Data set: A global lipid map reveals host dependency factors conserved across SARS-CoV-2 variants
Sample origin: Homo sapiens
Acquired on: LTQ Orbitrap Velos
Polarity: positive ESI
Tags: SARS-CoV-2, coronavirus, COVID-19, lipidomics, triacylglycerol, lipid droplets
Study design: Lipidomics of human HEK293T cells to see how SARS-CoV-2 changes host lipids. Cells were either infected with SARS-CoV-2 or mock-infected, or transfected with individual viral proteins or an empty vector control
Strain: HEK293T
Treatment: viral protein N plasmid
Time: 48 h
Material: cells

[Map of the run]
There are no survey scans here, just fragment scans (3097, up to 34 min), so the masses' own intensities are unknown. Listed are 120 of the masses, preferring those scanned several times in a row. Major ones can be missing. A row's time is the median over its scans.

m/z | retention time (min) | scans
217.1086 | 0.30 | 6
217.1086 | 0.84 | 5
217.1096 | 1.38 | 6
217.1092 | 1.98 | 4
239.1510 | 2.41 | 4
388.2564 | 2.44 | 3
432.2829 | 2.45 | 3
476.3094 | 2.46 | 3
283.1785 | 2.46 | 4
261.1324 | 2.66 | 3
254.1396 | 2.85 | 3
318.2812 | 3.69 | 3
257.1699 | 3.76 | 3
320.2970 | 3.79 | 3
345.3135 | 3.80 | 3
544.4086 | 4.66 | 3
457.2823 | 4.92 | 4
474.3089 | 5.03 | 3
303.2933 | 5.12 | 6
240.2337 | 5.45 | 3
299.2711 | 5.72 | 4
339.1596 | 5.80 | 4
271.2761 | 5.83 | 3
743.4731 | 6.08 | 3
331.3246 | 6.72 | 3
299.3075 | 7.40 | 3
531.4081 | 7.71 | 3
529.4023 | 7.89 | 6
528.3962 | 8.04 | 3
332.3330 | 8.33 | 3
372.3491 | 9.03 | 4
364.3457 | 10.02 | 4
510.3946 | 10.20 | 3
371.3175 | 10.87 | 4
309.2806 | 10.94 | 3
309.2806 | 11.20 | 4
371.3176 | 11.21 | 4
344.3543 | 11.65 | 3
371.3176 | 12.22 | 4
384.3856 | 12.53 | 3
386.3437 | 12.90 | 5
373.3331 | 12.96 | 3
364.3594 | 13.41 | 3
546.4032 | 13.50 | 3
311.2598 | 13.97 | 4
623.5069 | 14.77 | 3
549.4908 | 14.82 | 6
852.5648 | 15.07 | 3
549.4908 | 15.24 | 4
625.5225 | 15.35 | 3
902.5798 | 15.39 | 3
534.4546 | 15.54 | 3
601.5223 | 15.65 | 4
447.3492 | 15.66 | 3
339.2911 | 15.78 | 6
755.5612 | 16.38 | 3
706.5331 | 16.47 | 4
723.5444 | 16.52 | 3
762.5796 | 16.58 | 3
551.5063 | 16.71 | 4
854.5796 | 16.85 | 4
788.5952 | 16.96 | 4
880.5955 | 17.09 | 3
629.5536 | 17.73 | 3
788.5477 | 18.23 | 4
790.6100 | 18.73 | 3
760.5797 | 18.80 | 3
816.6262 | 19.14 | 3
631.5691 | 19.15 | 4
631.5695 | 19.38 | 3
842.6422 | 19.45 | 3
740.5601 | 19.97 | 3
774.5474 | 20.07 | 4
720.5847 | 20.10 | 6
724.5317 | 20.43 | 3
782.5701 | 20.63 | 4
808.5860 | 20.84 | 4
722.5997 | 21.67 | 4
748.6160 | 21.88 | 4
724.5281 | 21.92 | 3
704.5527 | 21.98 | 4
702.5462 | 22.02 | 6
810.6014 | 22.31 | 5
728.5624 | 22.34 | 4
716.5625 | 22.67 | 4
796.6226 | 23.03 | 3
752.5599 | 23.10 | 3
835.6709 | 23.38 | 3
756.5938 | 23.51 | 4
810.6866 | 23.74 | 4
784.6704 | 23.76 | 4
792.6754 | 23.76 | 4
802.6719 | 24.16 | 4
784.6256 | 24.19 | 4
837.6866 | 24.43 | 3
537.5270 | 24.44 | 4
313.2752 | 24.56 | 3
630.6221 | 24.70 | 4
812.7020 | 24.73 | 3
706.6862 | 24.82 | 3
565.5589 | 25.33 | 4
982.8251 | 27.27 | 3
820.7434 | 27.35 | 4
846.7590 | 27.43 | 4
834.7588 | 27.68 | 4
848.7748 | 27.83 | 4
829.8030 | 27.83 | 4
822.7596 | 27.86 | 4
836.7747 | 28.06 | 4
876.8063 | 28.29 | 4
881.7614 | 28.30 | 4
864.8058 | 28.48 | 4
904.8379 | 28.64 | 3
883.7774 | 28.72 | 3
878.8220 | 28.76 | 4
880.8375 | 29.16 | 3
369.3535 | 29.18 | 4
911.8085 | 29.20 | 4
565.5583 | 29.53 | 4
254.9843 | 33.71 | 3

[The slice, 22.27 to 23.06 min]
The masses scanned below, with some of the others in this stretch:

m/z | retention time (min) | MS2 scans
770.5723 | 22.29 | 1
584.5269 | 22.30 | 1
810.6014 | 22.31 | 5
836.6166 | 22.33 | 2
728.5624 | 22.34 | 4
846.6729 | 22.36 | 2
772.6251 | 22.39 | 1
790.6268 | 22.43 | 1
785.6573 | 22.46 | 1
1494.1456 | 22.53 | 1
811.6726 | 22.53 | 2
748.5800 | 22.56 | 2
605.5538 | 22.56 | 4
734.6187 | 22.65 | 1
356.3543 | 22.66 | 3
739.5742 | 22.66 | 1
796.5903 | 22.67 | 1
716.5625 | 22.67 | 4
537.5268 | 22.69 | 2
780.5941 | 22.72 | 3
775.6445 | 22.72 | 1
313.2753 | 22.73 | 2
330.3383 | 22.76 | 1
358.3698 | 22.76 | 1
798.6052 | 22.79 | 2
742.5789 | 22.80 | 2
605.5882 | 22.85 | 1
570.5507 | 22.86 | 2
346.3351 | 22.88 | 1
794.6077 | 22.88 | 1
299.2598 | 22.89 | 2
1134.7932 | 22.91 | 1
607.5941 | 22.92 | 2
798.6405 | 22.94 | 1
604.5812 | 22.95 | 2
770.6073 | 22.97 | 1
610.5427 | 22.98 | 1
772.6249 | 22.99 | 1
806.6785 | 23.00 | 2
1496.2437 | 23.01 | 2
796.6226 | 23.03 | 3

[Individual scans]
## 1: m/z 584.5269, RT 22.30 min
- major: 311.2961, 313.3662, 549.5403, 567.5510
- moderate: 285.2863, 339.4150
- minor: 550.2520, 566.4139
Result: Best ion formula, uncertain: C35H70NO5+. A better scan would help confirm this. Much of the strong signal is not assigned to this ion.

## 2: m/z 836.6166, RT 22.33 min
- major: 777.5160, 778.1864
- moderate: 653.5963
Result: Best ion formula, uncertain: C46H88NNaO8P+. A better scan would help confirm this. Much of the strong signal is not assigned to this ion.

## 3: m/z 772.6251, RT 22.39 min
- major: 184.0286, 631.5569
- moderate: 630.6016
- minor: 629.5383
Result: Tentatively the lipid PC O-36:2 (C44H86NO7P, [M+H]+).
Assigned peaks:
  184.0286 C8H9O3P+•
  631.5569 C40H73NO4+•

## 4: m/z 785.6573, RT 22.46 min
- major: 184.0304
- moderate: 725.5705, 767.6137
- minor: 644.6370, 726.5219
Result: Probably SM 40:2;O2, C45H89N2O6P, as [M+H]+.
Assigned peaks:
  184.0304 C8H9O3P+•

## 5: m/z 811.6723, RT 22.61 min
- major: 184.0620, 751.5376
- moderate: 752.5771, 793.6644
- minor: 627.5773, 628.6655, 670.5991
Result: Best ion formula, uncertain: C47H92N2O6P+. A better scan would help confirm this.

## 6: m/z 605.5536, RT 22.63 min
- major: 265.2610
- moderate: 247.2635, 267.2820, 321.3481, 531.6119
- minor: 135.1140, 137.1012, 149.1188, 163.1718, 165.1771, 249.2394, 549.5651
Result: Best ion formula, uncertain: C39H73O4+. Much of the strong signal is not assigned to this ion.

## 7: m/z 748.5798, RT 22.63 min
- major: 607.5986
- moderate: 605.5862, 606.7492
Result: Best ion formula, uncertain: C41H81NO8P+. The selected precursor is its M+2 isotope peak.

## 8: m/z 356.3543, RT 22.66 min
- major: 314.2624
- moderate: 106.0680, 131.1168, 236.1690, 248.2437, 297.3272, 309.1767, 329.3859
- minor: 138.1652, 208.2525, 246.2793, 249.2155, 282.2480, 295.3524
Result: Ion formula C22H46NO2+; adduct and structure open. Much of the strong signal is not assigned to this ion.

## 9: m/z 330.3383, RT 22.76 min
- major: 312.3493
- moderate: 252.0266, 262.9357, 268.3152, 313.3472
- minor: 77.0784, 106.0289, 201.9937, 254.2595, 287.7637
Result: C20H44NO2+; most likely C20H40O2 as [M+NH4]+. No structure assigned. Much of the strong signal is not assigned to this ion.

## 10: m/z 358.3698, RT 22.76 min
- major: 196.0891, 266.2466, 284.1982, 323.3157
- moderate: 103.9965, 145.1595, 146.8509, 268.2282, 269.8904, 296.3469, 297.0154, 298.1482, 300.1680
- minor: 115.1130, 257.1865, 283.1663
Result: Ion formula C22H48NO2+; adduct and structure open.

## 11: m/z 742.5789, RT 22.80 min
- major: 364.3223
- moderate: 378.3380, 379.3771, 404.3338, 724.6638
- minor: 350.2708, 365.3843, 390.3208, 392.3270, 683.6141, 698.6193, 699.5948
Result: C42H81NO7P+; most likely C42H80NO7P as [M+H]+. No structure assigned. Class: Glycerophospholipids. A better scan would help confirm this.
Assigned peaks:
  350.2708 C21H36NO3+
  364.3223 C23H42NO2+
  378.3380 C24H44NO2+
  404.3338 C29H42N+

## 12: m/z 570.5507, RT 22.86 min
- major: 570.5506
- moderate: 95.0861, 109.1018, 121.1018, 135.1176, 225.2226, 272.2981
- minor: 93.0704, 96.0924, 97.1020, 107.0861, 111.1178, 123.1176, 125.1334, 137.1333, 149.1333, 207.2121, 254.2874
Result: Best ion formula, uncertain: C35H72NO4+. A better scan would help confirm this.
Assigned peaks:
  93.0704 C7H9+
  95.0861 C7H11+
  97.1020 C7H13+
  107.0861 C8H11+
  109.1018 C8H13+
  111.1178 C8H15+
  121.1018 C9H13+
  123.1176 C9H15+
  125.1334 C9H17+
  135.1176 C10H15+
  137.1333 C10H17+
  149.1333 C11H17+
  207.2121 C15H27+
  225.2226 C15H29O+
  570.5506 C35H72NO4+ precursor

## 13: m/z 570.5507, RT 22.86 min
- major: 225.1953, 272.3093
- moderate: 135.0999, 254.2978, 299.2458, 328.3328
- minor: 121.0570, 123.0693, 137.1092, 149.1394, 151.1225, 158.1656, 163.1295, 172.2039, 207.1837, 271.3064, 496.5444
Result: Best ion formula, uncertain: C35H72NO4+. A better scan would help confirm this. Much of the strong signal is not assigned to this ion.

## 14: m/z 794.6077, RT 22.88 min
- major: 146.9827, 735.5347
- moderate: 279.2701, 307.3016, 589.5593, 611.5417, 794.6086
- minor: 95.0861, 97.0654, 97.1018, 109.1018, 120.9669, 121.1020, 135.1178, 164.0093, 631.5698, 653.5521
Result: Tentatively the lipid PC O-36:2 (C44H86NO7P, [M+Na]+).
Assigned peaks:
  95.0861 C7H11+
  97.0654 C6H9O+
  121.1020 C9H13+
  146.9827 C2H5NaO4P+
  164.0093 C2H8NNaO4P+
  279.2701 C19H35O+
  307.3016 C21H39O+
  589.5593 C39H73O3+
  631.5698 C41H75O4+
  735.5347 C41H77NaO7P+ (C3H9N lost)
  794.6086 C44H86NNaO7P+ precursor

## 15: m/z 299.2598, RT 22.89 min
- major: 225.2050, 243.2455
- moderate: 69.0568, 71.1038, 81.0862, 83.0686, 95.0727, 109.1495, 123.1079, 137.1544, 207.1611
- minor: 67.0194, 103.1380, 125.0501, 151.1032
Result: Ion formula C18H35O3+; adduct and structure open. A better scan would help confirm this. Much of the strong signal is not assigned to this ion.

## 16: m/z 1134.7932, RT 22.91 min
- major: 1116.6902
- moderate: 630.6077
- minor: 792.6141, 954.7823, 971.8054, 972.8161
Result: Best ion formula, uncertain: C60H112NO18+. A better scan would help confirm this. Much of the strong signal is not assigned to this ion.

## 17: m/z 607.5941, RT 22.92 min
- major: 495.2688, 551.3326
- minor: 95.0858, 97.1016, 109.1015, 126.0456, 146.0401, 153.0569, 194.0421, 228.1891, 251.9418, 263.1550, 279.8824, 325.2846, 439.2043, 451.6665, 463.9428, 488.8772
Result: Low-mass fragments fit 97.1016 C7H13+, 95.0858 C7H11+.

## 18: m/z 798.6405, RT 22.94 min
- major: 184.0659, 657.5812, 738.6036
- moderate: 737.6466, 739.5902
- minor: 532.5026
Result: Best ion formula, uncertain: C46H89NO7P+. A better scan would help confirm this.

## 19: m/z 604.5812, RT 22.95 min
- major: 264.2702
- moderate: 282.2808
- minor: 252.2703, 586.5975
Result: Formula candidates: C41H75NNa+, score 0.34; C38H74N3O2+, score 0.30.

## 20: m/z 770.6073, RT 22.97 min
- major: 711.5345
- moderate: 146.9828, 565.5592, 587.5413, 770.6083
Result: C42H86NNaO7P+; most likely C42H86NO7P as [M+Na]+. No structure assigned. Class: Glycerophospholipids.
Assigned peaks:
  146.9828 C2H5NaO4P+
  565.5592 C37H73O3+
  711.5345 C39H77NaO7P+ (C3H9N lost)
  770.6083 C42H86NNaO7P+ precursor

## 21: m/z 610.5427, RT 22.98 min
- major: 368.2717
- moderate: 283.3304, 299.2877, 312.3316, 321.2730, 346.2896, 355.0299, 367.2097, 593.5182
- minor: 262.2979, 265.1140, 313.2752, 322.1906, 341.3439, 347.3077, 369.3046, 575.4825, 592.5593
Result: Ion formula C37H72NO5+; adduct and structure open. A better scan would help confirm this.

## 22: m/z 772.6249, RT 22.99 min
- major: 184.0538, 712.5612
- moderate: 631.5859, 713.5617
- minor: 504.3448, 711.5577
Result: C44H87NO7P+; most likely C44H86NO7P as [M+H]+. No structure assigned. Class: Glycerophospholipids. A better scan would help confirm this.

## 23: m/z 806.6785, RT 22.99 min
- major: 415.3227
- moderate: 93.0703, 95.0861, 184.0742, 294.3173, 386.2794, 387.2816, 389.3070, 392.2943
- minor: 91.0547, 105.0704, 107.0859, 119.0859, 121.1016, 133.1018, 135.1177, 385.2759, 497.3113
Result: Low-mass fragments fit 135.1177 C10H15+, 133.1018 C10H13+, 121.1016 C9H13+, 119.0859 C9H11+, 107.0859 C8H11+, 105.0704 C8H9+, 95.0861 C7H11+, 93.0703 C7H9+, 91.0547 C7H7+.

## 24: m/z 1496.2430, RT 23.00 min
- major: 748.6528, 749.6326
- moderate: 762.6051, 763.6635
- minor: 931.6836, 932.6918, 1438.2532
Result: Best ion formula, uncertain: C84H173N2O14P2+. This ion alone may not settle the call. Much of the strong signal is not assigned to this ion.

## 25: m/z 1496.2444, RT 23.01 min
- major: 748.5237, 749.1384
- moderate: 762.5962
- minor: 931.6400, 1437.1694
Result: Ion formula C84H173N2O14P2+; adduct and structure open. This ion alone may not settle the call. Much of the strong signal is not assigned to this ion.

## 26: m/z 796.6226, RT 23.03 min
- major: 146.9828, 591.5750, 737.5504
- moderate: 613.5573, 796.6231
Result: Best ion formula, uncertain: C44H88NNaO7P+. Class: Glycerophospholipids.
Assigned peaks:
  146.9828 C2H5NaO4P+
  591.5750 C39H75O3+
  737.5504 C41H79NaO7P+ (C3H9N lost)
  796.6231 C44H88NNaO7P+ precursor

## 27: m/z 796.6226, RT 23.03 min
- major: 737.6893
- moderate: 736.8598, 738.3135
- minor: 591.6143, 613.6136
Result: Best ion formula, uncertain: C44H88NNaO7P+. A better scan would help confirm this. Much of the strong signal is not assigned to this ion.

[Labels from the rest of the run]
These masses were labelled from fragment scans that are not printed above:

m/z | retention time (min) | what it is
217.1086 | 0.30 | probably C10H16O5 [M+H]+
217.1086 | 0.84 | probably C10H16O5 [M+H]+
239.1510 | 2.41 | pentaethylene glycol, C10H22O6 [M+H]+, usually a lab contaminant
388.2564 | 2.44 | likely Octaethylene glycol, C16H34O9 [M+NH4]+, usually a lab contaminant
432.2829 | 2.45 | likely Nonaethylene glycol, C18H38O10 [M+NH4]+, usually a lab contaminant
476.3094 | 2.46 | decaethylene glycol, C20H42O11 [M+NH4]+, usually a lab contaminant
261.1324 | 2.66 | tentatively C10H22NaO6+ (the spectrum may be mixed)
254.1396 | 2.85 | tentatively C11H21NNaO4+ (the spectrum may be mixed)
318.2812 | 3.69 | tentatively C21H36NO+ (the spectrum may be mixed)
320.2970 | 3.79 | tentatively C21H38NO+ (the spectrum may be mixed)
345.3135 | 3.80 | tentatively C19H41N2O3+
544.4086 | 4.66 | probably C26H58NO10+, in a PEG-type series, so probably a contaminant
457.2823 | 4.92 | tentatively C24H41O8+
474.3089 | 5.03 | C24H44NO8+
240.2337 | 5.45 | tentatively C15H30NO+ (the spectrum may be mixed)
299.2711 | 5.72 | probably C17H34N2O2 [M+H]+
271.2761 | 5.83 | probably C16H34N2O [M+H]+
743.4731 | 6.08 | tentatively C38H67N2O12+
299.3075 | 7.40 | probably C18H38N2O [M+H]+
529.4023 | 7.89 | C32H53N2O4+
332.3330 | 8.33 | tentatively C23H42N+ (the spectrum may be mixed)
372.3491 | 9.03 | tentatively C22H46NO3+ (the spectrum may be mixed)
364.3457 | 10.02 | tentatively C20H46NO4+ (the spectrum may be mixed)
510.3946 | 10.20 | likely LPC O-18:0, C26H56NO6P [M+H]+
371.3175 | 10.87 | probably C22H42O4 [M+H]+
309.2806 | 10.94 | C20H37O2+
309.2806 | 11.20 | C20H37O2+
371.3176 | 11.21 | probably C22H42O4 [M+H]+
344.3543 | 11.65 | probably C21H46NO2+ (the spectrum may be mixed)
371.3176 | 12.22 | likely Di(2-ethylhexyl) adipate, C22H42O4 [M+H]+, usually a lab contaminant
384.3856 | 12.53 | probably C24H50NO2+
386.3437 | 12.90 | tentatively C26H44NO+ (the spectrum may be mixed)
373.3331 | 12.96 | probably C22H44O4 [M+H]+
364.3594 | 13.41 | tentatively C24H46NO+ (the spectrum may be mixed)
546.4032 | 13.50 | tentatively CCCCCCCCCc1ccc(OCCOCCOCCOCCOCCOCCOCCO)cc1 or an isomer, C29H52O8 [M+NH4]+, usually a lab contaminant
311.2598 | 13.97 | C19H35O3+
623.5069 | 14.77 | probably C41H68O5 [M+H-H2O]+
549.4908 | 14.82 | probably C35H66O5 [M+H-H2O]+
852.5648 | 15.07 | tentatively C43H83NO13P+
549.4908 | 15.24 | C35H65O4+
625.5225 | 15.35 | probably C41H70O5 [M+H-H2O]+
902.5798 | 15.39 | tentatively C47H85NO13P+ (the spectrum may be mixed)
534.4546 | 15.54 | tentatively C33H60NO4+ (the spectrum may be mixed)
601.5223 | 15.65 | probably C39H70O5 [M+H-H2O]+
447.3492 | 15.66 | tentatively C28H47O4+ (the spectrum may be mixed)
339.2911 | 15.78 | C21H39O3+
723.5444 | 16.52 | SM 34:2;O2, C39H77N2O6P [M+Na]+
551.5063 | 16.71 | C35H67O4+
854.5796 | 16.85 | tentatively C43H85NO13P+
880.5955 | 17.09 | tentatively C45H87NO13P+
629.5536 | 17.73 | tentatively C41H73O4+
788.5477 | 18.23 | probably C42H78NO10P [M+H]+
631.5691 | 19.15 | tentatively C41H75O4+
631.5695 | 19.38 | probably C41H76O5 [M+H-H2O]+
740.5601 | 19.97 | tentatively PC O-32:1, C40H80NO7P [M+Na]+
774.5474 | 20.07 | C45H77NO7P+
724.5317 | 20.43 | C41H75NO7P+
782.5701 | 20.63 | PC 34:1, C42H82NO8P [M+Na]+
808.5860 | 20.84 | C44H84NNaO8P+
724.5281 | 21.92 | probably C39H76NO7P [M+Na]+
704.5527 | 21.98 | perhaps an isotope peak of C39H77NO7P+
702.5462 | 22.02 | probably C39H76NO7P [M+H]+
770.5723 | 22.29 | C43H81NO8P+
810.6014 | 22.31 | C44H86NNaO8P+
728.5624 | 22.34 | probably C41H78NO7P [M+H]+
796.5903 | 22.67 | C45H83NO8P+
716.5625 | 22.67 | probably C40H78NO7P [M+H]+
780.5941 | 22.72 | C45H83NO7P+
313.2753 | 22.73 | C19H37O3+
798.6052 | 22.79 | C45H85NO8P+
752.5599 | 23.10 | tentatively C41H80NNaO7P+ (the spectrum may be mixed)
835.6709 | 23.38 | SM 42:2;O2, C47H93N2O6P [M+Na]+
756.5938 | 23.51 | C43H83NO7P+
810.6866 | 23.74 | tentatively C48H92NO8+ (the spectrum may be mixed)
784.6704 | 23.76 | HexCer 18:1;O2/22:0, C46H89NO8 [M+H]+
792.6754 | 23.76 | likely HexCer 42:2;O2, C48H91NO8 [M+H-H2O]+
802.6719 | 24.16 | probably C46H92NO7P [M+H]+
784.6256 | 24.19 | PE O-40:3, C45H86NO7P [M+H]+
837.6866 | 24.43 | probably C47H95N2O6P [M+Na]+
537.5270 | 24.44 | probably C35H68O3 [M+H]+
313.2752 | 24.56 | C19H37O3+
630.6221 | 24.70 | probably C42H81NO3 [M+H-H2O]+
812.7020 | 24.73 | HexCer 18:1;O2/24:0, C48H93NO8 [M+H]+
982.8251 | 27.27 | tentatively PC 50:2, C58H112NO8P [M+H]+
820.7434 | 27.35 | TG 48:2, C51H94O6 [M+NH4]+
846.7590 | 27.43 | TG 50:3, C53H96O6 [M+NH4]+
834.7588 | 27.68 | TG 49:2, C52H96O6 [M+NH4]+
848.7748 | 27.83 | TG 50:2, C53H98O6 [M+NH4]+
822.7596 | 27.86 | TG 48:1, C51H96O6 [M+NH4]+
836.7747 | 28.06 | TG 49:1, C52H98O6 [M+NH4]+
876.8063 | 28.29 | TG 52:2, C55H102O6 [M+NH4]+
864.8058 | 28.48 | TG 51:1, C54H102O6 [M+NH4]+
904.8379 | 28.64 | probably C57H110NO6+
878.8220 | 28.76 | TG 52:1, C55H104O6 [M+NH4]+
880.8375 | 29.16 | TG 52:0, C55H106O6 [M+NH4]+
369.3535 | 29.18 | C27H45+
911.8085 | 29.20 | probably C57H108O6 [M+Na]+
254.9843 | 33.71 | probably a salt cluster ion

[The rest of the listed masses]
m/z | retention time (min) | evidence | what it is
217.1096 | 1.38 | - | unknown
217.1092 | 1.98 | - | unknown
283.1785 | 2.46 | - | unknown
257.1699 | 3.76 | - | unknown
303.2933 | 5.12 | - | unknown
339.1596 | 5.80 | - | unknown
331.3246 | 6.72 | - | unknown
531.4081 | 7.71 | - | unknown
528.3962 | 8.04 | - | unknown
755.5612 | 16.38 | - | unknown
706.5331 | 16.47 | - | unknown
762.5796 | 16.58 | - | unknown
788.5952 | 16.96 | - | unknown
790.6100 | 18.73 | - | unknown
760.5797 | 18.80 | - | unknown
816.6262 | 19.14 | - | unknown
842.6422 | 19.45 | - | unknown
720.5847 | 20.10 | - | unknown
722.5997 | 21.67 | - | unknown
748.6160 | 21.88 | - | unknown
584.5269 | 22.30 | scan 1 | tentatively C35H70NO5+ (the spectrum may be mixed)
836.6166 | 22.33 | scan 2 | tentatively C46H88NNaO8P+ (the spectrum may be mixed)
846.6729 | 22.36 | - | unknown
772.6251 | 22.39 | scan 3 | tentatively PC O-36:2, C44H86NO7P [M+H]+
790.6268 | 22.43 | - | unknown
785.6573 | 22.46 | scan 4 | likely SM 40:2;O2, C45H89N2O6P [M+H]+
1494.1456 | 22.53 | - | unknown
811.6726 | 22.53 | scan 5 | tentatively C47H92N2O6P+
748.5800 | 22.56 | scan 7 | perhaps an isotope peak of C41H81NO8P+
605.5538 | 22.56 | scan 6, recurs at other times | tentatively C39H73O4+ (the spectrum may be mixed) (perhaps background, or a peak's tail)
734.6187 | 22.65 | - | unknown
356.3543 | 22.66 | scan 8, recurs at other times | probably C22H46NO2+ (the spectrum may be mixed) (perhaps background, or a peak's tail)
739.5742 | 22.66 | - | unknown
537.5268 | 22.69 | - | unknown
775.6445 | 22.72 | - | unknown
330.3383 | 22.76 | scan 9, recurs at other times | probably C20H40O2 [M+NH4]+ (the spectrum may be mixed) (perhaps background, or a peak's tail)
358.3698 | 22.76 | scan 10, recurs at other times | probably C22H48NO2+ (perhaps background, or a peak's tail)
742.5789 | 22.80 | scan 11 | probably C42H80NO7P [M+H]+
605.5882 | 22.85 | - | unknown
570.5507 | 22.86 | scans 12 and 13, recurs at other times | tentatively C35H72NO4+ (perhaps background, or a peak's tail)
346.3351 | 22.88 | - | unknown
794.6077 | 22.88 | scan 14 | tentatively PC O-36:2, C44H86NO7P [M+Na]+
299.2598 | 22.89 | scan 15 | probably C18H35O3+ (the spectrum may be mixed)
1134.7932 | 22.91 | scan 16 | tentatively C60H112NO18+ (the spectrum may be mixed)
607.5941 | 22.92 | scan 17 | unknown
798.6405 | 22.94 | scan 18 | tentatively C46H89NO7P+
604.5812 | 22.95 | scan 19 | unknown
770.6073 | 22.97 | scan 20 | probably C42H86NO7P [M+Na]+
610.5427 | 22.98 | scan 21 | probably C37H72NO5+
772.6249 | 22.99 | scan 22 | probably C44H86NO7P [M+H]+
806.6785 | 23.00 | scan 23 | unknown
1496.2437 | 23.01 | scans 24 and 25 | tentatively C84H173N2O14P2+ (the spectrum may be mixed)
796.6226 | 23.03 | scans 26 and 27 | tentatively C44H88NNaO7P+
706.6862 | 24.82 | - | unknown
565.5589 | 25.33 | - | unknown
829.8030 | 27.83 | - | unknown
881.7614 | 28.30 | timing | probably [M+Na]+ of the molecule that gives 876.8063 (TG 52:2)
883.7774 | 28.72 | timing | probably [M+Na]+ of the molecule that gives 878.8220 (TG 52:1)
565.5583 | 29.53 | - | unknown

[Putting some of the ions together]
- At 28.29 min, 2 masses probably come from one molecule, TG 52:2 (C55H102O6): 876.8063 [M+NH4]+ and 881.7614 [M+Na]+.
- At 28.76 min, 2 masses probably come from one molecule, TG 52:1 (C55H104O6): 878.8220 [M+NH4]+ and 883.7774 [M+Na]+.